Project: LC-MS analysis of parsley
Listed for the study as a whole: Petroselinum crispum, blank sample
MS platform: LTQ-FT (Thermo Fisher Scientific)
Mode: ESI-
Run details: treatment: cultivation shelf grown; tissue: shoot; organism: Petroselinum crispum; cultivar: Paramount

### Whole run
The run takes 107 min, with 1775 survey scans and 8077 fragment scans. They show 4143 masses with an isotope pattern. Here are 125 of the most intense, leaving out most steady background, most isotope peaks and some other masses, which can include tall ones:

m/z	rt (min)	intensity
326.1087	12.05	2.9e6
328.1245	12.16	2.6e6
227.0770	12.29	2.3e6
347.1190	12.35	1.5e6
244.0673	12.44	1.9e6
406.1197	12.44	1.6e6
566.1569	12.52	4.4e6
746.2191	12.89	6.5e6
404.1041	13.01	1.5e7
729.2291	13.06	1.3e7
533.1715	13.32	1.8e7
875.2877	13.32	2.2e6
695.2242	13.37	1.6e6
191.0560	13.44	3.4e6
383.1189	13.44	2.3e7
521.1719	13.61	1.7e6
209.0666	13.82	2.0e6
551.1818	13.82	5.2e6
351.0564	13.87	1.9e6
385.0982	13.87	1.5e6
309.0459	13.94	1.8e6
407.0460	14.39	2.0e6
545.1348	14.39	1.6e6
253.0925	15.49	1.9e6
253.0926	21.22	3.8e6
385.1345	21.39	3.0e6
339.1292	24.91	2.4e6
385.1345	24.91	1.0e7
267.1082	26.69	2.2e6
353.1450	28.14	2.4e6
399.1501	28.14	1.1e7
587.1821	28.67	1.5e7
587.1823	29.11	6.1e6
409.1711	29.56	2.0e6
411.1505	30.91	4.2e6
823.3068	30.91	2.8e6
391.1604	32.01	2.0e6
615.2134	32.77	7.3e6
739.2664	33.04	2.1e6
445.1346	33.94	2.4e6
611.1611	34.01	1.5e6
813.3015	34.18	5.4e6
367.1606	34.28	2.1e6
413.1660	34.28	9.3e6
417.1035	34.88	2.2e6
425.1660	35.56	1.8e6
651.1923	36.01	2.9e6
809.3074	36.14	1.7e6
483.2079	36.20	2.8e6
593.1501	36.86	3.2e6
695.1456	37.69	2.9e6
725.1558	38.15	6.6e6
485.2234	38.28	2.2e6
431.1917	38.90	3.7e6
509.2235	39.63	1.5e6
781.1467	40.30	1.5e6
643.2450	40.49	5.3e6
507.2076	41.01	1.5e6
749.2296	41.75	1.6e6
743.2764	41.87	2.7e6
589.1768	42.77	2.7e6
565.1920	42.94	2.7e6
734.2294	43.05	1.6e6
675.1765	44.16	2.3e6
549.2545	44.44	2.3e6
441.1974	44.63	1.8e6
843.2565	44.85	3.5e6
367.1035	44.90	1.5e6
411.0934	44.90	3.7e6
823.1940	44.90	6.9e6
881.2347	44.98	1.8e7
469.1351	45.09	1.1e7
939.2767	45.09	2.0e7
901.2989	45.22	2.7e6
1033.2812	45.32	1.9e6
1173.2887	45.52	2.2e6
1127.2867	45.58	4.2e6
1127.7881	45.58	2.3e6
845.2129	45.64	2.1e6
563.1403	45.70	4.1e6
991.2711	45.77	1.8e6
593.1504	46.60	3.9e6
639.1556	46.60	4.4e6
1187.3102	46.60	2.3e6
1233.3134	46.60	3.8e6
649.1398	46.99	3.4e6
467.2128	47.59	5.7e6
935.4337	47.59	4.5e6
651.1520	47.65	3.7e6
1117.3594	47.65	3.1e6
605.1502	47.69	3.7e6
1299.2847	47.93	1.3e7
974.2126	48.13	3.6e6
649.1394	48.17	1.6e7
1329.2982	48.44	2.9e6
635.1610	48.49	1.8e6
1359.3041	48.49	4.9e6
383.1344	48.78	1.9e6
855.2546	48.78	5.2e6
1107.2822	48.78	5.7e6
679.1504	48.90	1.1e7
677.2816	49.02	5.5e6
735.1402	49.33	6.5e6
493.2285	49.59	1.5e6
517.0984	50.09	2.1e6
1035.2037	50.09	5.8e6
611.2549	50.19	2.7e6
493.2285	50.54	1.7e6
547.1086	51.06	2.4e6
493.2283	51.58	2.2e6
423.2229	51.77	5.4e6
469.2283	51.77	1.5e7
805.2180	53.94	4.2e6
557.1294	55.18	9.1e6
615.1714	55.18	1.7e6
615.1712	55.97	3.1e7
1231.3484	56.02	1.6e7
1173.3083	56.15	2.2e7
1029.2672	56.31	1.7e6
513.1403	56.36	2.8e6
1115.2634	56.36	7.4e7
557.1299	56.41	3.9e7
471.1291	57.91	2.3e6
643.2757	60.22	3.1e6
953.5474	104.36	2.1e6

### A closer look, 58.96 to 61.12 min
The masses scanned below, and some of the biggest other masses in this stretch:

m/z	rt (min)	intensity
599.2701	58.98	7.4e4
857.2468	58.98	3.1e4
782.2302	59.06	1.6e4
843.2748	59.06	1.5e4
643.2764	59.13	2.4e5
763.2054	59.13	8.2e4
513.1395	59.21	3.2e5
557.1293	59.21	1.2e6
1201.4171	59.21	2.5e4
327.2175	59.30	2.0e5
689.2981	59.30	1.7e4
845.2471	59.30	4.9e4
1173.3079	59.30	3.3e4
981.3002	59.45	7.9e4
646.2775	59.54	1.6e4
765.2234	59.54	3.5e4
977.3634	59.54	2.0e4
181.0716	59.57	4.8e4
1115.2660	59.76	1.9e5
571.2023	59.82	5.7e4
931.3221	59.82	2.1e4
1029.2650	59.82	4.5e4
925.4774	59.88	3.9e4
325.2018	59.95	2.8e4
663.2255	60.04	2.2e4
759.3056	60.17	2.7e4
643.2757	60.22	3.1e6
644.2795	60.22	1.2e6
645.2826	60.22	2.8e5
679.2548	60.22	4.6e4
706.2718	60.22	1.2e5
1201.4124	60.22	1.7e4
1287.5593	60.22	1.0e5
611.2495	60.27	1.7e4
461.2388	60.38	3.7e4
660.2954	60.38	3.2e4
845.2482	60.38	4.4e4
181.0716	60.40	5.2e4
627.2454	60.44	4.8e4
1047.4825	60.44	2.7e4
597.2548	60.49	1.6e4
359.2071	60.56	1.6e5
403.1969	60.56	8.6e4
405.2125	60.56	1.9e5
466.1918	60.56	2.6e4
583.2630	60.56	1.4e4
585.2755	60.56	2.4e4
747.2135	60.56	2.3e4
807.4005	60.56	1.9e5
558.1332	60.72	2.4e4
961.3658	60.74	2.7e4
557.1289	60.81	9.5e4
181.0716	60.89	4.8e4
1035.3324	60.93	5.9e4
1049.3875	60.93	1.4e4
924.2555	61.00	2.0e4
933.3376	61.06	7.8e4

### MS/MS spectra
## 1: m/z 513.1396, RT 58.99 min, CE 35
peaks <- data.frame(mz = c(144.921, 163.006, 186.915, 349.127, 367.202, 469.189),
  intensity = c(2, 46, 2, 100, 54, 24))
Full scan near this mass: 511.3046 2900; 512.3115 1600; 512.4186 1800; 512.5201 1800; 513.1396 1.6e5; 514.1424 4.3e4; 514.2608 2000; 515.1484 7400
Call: The ion is C26H25O11-. This scan alone may not settle the call. Some main peaks are unassigned, so the spectrum may be mixed.

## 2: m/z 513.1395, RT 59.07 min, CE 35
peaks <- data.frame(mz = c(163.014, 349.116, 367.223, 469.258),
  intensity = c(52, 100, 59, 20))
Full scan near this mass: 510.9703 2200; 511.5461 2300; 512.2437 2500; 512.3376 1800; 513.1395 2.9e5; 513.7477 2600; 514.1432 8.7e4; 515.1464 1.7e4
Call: The ion is C26H25O11-. This scan alone may not settle the call. Some main peaks are unassigned, so the spectrum may be mixed.

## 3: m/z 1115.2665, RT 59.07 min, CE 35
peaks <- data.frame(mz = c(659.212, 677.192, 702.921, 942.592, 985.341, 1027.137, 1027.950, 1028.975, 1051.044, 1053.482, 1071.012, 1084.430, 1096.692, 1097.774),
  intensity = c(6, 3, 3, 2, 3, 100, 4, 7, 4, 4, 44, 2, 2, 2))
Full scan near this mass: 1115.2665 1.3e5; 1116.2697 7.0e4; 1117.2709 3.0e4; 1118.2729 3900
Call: Best ion formula, uncertain: C54H51O26-. Another ion of the same compound would help confirm this. Some main peaks are unassigned, so the spectrum may be mixed.

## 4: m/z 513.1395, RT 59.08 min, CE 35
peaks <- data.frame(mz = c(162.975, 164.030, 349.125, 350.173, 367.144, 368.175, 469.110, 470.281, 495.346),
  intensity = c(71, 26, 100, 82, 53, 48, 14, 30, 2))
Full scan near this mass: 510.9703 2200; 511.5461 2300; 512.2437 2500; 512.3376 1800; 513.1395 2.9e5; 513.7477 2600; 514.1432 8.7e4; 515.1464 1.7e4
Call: The ion is C26H25O11-. This scan alone may not settle the call. Some main peaks are unassigned, so the spectrum may be mixed.

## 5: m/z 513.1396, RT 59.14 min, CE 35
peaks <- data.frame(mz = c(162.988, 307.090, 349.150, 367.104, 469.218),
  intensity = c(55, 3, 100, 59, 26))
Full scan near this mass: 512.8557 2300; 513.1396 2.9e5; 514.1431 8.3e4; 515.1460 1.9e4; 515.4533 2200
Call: The ion is C26H25O11-. This scan alone may not settle the call. Some main peaks are unassigned, so the spectrum may be mixed.

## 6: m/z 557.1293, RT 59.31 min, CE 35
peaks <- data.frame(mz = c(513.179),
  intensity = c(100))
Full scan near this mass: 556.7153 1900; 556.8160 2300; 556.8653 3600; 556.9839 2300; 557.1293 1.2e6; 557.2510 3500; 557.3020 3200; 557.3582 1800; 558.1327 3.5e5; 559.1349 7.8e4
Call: Best ion formula, uncertain: C27H25O13-. This scan alone may not settle the call. Some main peaks are unassigned, so the spectrum may be mixed.

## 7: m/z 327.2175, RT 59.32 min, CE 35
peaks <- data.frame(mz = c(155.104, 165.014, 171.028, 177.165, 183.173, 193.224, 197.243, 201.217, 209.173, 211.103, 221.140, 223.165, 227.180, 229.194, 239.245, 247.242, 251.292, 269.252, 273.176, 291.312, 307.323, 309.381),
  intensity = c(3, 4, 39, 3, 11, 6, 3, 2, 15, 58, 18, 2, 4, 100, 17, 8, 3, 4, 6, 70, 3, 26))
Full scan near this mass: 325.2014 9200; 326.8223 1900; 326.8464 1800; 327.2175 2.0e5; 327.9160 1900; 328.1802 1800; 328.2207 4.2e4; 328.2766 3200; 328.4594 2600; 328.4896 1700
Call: The ion is C18H31O5-. This scan alone may not settle the call. Some main peaks are unassigned, so the spectrum may be mixed.

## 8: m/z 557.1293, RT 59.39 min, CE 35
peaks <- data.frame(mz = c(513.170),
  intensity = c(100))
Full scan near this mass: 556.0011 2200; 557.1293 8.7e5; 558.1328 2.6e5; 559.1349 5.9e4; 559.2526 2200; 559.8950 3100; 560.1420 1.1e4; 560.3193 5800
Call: Best ion formula, uncertain: C27H25O13-. This scan alone may not settle the call. Some main peaks are unassigned, so the spectrum may be mixed.

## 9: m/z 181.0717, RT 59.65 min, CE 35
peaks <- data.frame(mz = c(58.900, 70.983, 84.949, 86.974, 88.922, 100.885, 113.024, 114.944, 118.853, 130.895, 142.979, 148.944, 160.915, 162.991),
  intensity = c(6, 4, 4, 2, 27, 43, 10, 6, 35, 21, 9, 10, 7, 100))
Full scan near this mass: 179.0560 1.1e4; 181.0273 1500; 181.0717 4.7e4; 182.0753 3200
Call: Best ion formula, uncertain: C6H13O6-. Some main peaks are unassigned, so the spectrum may be mixed.

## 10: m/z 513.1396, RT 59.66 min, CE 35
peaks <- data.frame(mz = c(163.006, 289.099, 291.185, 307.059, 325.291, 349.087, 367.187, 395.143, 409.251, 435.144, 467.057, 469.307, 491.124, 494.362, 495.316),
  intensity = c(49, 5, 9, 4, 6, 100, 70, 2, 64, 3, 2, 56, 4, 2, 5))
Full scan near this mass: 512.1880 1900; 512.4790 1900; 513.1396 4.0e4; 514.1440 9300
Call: The ion is C26H25O11-. This scan alone may not settle the call. Some main peaks are unassigned, so the spectrum may be mixed.

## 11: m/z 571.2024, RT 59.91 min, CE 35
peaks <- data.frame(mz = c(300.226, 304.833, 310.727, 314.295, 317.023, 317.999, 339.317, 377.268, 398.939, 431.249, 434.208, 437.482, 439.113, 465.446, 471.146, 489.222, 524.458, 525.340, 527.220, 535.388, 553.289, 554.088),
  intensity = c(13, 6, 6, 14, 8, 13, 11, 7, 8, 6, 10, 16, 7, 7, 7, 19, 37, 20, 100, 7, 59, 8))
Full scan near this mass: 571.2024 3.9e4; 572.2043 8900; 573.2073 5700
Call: Best ion formula, uncertain: C26H35O14-. This scan alone may not settle the call. Some main peaks are unassigned, so the spectrum may be mixed.

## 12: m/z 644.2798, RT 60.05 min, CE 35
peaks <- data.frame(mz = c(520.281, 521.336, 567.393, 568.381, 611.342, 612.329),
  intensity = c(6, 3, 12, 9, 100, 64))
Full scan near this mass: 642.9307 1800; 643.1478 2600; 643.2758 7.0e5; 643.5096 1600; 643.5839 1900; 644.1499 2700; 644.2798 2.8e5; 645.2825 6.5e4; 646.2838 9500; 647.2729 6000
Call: Best ion formula, uncertain: C35H39N4O8-. The selected precursor is its M+1 isotope peak.

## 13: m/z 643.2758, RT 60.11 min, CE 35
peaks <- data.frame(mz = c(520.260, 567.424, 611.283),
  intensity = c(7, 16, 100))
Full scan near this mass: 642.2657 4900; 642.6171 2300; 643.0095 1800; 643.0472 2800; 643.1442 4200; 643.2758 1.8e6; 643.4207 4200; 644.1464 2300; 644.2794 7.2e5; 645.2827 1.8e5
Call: Best ion formula, uncertain: C35H39N4O8-. This scan alone may not settle the call.

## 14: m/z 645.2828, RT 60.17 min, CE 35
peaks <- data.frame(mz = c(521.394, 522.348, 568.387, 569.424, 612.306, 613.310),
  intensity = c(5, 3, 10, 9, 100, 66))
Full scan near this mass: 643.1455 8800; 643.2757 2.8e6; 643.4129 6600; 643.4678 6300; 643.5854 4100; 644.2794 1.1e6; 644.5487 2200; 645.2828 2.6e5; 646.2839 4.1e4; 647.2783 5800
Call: Best ion formula, uncertain: C35H39N4O8-. The selected precursor is its M+2 isotope peak.

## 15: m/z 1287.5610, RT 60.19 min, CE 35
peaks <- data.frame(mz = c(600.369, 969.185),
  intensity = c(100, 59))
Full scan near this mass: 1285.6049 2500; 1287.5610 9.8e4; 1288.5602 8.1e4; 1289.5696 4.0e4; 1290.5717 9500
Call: Best ion formula, uncertain: C70H79N8O16-. Another ion of the same compound would help confirm this. Some main peaks are unassigned, so the spectrum may be mixed.

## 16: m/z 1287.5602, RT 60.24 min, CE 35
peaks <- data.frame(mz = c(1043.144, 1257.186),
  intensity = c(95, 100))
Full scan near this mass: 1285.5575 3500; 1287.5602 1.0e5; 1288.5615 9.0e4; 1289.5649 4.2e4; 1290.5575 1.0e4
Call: Best ion formula, uncertain: C70H79N8O16-. Another ion of the same compound would help confirm this. Some main peaks are unassigned, so the spectrum may be mixed.

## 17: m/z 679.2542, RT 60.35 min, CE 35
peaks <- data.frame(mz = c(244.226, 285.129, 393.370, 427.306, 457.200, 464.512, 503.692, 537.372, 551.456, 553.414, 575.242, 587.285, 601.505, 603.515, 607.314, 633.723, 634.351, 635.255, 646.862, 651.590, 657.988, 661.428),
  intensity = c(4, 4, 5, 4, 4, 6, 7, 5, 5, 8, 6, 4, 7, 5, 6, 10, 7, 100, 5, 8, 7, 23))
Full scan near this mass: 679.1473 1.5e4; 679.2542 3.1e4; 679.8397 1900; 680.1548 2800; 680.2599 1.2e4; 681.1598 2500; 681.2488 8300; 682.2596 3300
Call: This mass peaks at the same time as that of scan 13, and together they fit one molecule, C35H40N4O8, as [M-H]- there and [M+Cl]- here. So this ion is probably C35H40ClN4O8-.

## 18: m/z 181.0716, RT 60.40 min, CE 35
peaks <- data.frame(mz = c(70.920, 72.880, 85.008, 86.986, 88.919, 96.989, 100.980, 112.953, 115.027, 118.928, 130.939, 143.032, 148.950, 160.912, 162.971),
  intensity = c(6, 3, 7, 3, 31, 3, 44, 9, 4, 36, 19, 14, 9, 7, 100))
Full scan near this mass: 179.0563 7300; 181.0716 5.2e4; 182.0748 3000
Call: Best ion formula, uncertain: C6H13O6-. Some main peaks are unassigned, so the spectrum may be mixed.

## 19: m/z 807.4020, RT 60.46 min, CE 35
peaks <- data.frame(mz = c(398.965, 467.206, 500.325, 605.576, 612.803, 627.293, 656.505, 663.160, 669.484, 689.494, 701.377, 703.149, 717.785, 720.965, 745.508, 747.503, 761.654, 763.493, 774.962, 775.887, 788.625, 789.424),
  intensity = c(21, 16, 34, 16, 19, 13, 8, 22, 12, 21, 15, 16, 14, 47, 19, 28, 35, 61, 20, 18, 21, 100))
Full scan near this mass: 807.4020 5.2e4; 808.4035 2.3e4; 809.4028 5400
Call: Best ion formula, uncertain: C38H63O18-. Some main peaks are unassigned, so the spectrum may be mixed.

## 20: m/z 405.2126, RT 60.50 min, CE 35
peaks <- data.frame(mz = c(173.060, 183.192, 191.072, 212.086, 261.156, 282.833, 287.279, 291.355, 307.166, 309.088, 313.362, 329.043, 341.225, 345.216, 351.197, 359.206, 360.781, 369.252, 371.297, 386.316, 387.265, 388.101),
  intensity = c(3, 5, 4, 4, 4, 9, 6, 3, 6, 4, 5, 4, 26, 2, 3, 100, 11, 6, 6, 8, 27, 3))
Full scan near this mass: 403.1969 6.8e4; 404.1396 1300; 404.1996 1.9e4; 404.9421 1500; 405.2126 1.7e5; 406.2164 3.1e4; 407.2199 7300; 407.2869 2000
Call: Best ion formula, uncertain: C19H33O9-.
Fragment ions:
191.072 C11H11O3-
359.206 C18H31O7- (CH2O2 lost)

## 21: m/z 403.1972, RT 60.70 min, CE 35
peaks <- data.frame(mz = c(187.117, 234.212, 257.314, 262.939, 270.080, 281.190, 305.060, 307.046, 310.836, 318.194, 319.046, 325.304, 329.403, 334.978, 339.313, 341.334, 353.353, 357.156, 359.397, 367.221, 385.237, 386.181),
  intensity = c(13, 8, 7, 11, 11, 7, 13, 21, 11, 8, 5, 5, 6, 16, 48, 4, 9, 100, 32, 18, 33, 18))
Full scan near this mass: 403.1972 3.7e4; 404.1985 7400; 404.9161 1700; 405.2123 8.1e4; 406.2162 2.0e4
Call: Mass differences fit HCl to 367.221, C2H6O to 357.156.

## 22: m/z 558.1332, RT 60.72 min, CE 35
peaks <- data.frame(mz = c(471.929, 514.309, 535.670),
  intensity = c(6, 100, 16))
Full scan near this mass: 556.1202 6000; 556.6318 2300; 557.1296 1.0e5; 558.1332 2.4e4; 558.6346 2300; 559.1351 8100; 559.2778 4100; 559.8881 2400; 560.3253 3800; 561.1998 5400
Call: Best ion formula, uncertain: C27H25O13-. The selected precursor is its M+1 isotope peak.

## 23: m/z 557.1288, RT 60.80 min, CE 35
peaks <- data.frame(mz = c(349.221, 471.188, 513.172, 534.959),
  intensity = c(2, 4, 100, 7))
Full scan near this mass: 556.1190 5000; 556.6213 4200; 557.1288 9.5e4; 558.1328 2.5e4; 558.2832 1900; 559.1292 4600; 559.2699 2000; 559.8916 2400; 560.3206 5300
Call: Best ion formula, uncertain: C27H25O13-. This scan alone may not settle the call. Some main peaks are unassigned, so the spectrum may be mixed.

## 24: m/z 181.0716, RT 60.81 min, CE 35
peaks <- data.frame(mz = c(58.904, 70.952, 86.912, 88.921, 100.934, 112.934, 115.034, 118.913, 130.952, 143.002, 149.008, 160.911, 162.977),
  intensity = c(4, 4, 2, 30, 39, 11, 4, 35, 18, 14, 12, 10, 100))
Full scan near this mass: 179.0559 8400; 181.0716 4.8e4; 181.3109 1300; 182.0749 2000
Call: Best ion formula, uncertain: C6H13O6-. Some main peaks are unassigned, so the spectrum may be mixed.

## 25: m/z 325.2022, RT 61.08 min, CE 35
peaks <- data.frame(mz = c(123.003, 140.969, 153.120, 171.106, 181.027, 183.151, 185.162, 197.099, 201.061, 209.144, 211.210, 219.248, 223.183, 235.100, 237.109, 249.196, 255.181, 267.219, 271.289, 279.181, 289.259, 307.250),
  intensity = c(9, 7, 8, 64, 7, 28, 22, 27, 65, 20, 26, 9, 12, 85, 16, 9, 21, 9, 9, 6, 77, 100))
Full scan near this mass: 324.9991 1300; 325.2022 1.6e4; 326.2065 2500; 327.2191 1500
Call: Best ion formula, uncertain: C18H29O5-. This scan alone may not settle the call. Some main peaks are unassigned, so the spectrum may be mixed.

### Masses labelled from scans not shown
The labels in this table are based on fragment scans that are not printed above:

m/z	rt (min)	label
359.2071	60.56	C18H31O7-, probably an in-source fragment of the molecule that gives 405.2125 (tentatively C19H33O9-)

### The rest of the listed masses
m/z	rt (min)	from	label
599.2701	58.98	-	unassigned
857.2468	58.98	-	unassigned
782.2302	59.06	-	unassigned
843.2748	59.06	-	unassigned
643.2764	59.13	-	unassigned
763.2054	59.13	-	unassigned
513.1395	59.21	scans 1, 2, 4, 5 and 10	probably C26H25O11- (the spectrum may be mixed)
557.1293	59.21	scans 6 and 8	tentatively C27H25O13- (the spectrum may be mixed)
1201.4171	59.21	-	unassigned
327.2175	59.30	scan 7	probably C18H31O5- (the spectrum may be mixed)
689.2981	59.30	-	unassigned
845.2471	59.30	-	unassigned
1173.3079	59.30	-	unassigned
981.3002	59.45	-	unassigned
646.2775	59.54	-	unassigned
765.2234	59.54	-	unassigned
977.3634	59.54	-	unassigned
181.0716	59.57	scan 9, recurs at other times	tentatively C6H13O6- (the spectrum may be mixed) (perhaps background, or a peak's tail)
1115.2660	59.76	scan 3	tentatively C54H51O26- (the spectrum may be mixed)
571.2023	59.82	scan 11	tentatively C26H35O14- (the spectrum may be mixed)
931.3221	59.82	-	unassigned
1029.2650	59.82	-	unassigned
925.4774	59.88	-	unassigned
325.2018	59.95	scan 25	tentatively C18H29O5- (the spectrum may be mixed)
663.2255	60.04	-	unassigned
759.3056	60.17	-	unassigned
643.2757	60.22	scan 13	tentatively C35H39N4O8-, which with 679.2548 and 706.2718 fits [M-H]- of C35H40N4O8
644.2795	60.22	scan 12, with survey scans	probably an isotope peak of 643.2757
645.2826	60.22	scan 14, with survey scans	probably an isotope peak of 643.2757
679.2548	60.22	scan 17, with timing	probably [M+Cl]- of the molecule that gives 643.2757 (tentatively C35H40N4O8)
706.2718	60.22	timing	probably [M+NO3]- of the molecule that gives 643.2757 (tentatively C35H40N4O8)
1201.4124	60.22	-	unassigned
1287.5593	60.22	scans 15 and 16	tentatively C70H79N8O16- (the spectrum may be mixed)
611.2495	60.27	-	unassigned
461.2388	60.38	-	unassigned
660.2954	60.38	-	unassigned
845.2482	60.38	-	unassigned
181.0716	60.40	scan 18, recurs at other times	tentatively C6H13O6- (the spectrum may be mixed) (perhaps background, or a peak's tail)
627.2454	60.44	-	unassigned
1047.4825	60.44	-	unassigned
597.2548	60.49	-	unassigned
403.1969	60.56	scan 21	unassigned
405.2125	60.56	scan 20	tentatively C19H33O9-
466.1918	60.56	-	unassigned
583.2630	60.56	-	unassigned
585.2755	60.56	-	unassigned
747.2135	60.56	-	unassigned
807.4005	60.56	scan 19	tentatively C38H63O18- (the spectrum may be mixed)
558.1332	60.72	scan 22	perhaps an isotope peak of C27H25O13-
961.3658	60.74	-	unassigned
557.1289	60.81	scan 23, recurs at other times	tentatively C27H25O13- (the spectrum may be mixed) (perhaps background, or a peak's tail)
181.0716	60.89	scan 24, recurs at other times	tentatively C6H13O6- (the spectrum may be mixed) (perhaps background, or a peak's tail)
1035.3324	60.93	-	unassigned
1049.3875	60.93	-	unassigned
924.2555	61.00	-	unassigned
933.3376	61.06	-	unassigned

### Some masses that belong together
- At 60.22 min, 3 masses probably come from one molecule, C35H40N4O8: 643.2757 [M-H]-, 679.2548 [M+Cl]- and 706.2718 [M+NO3]-.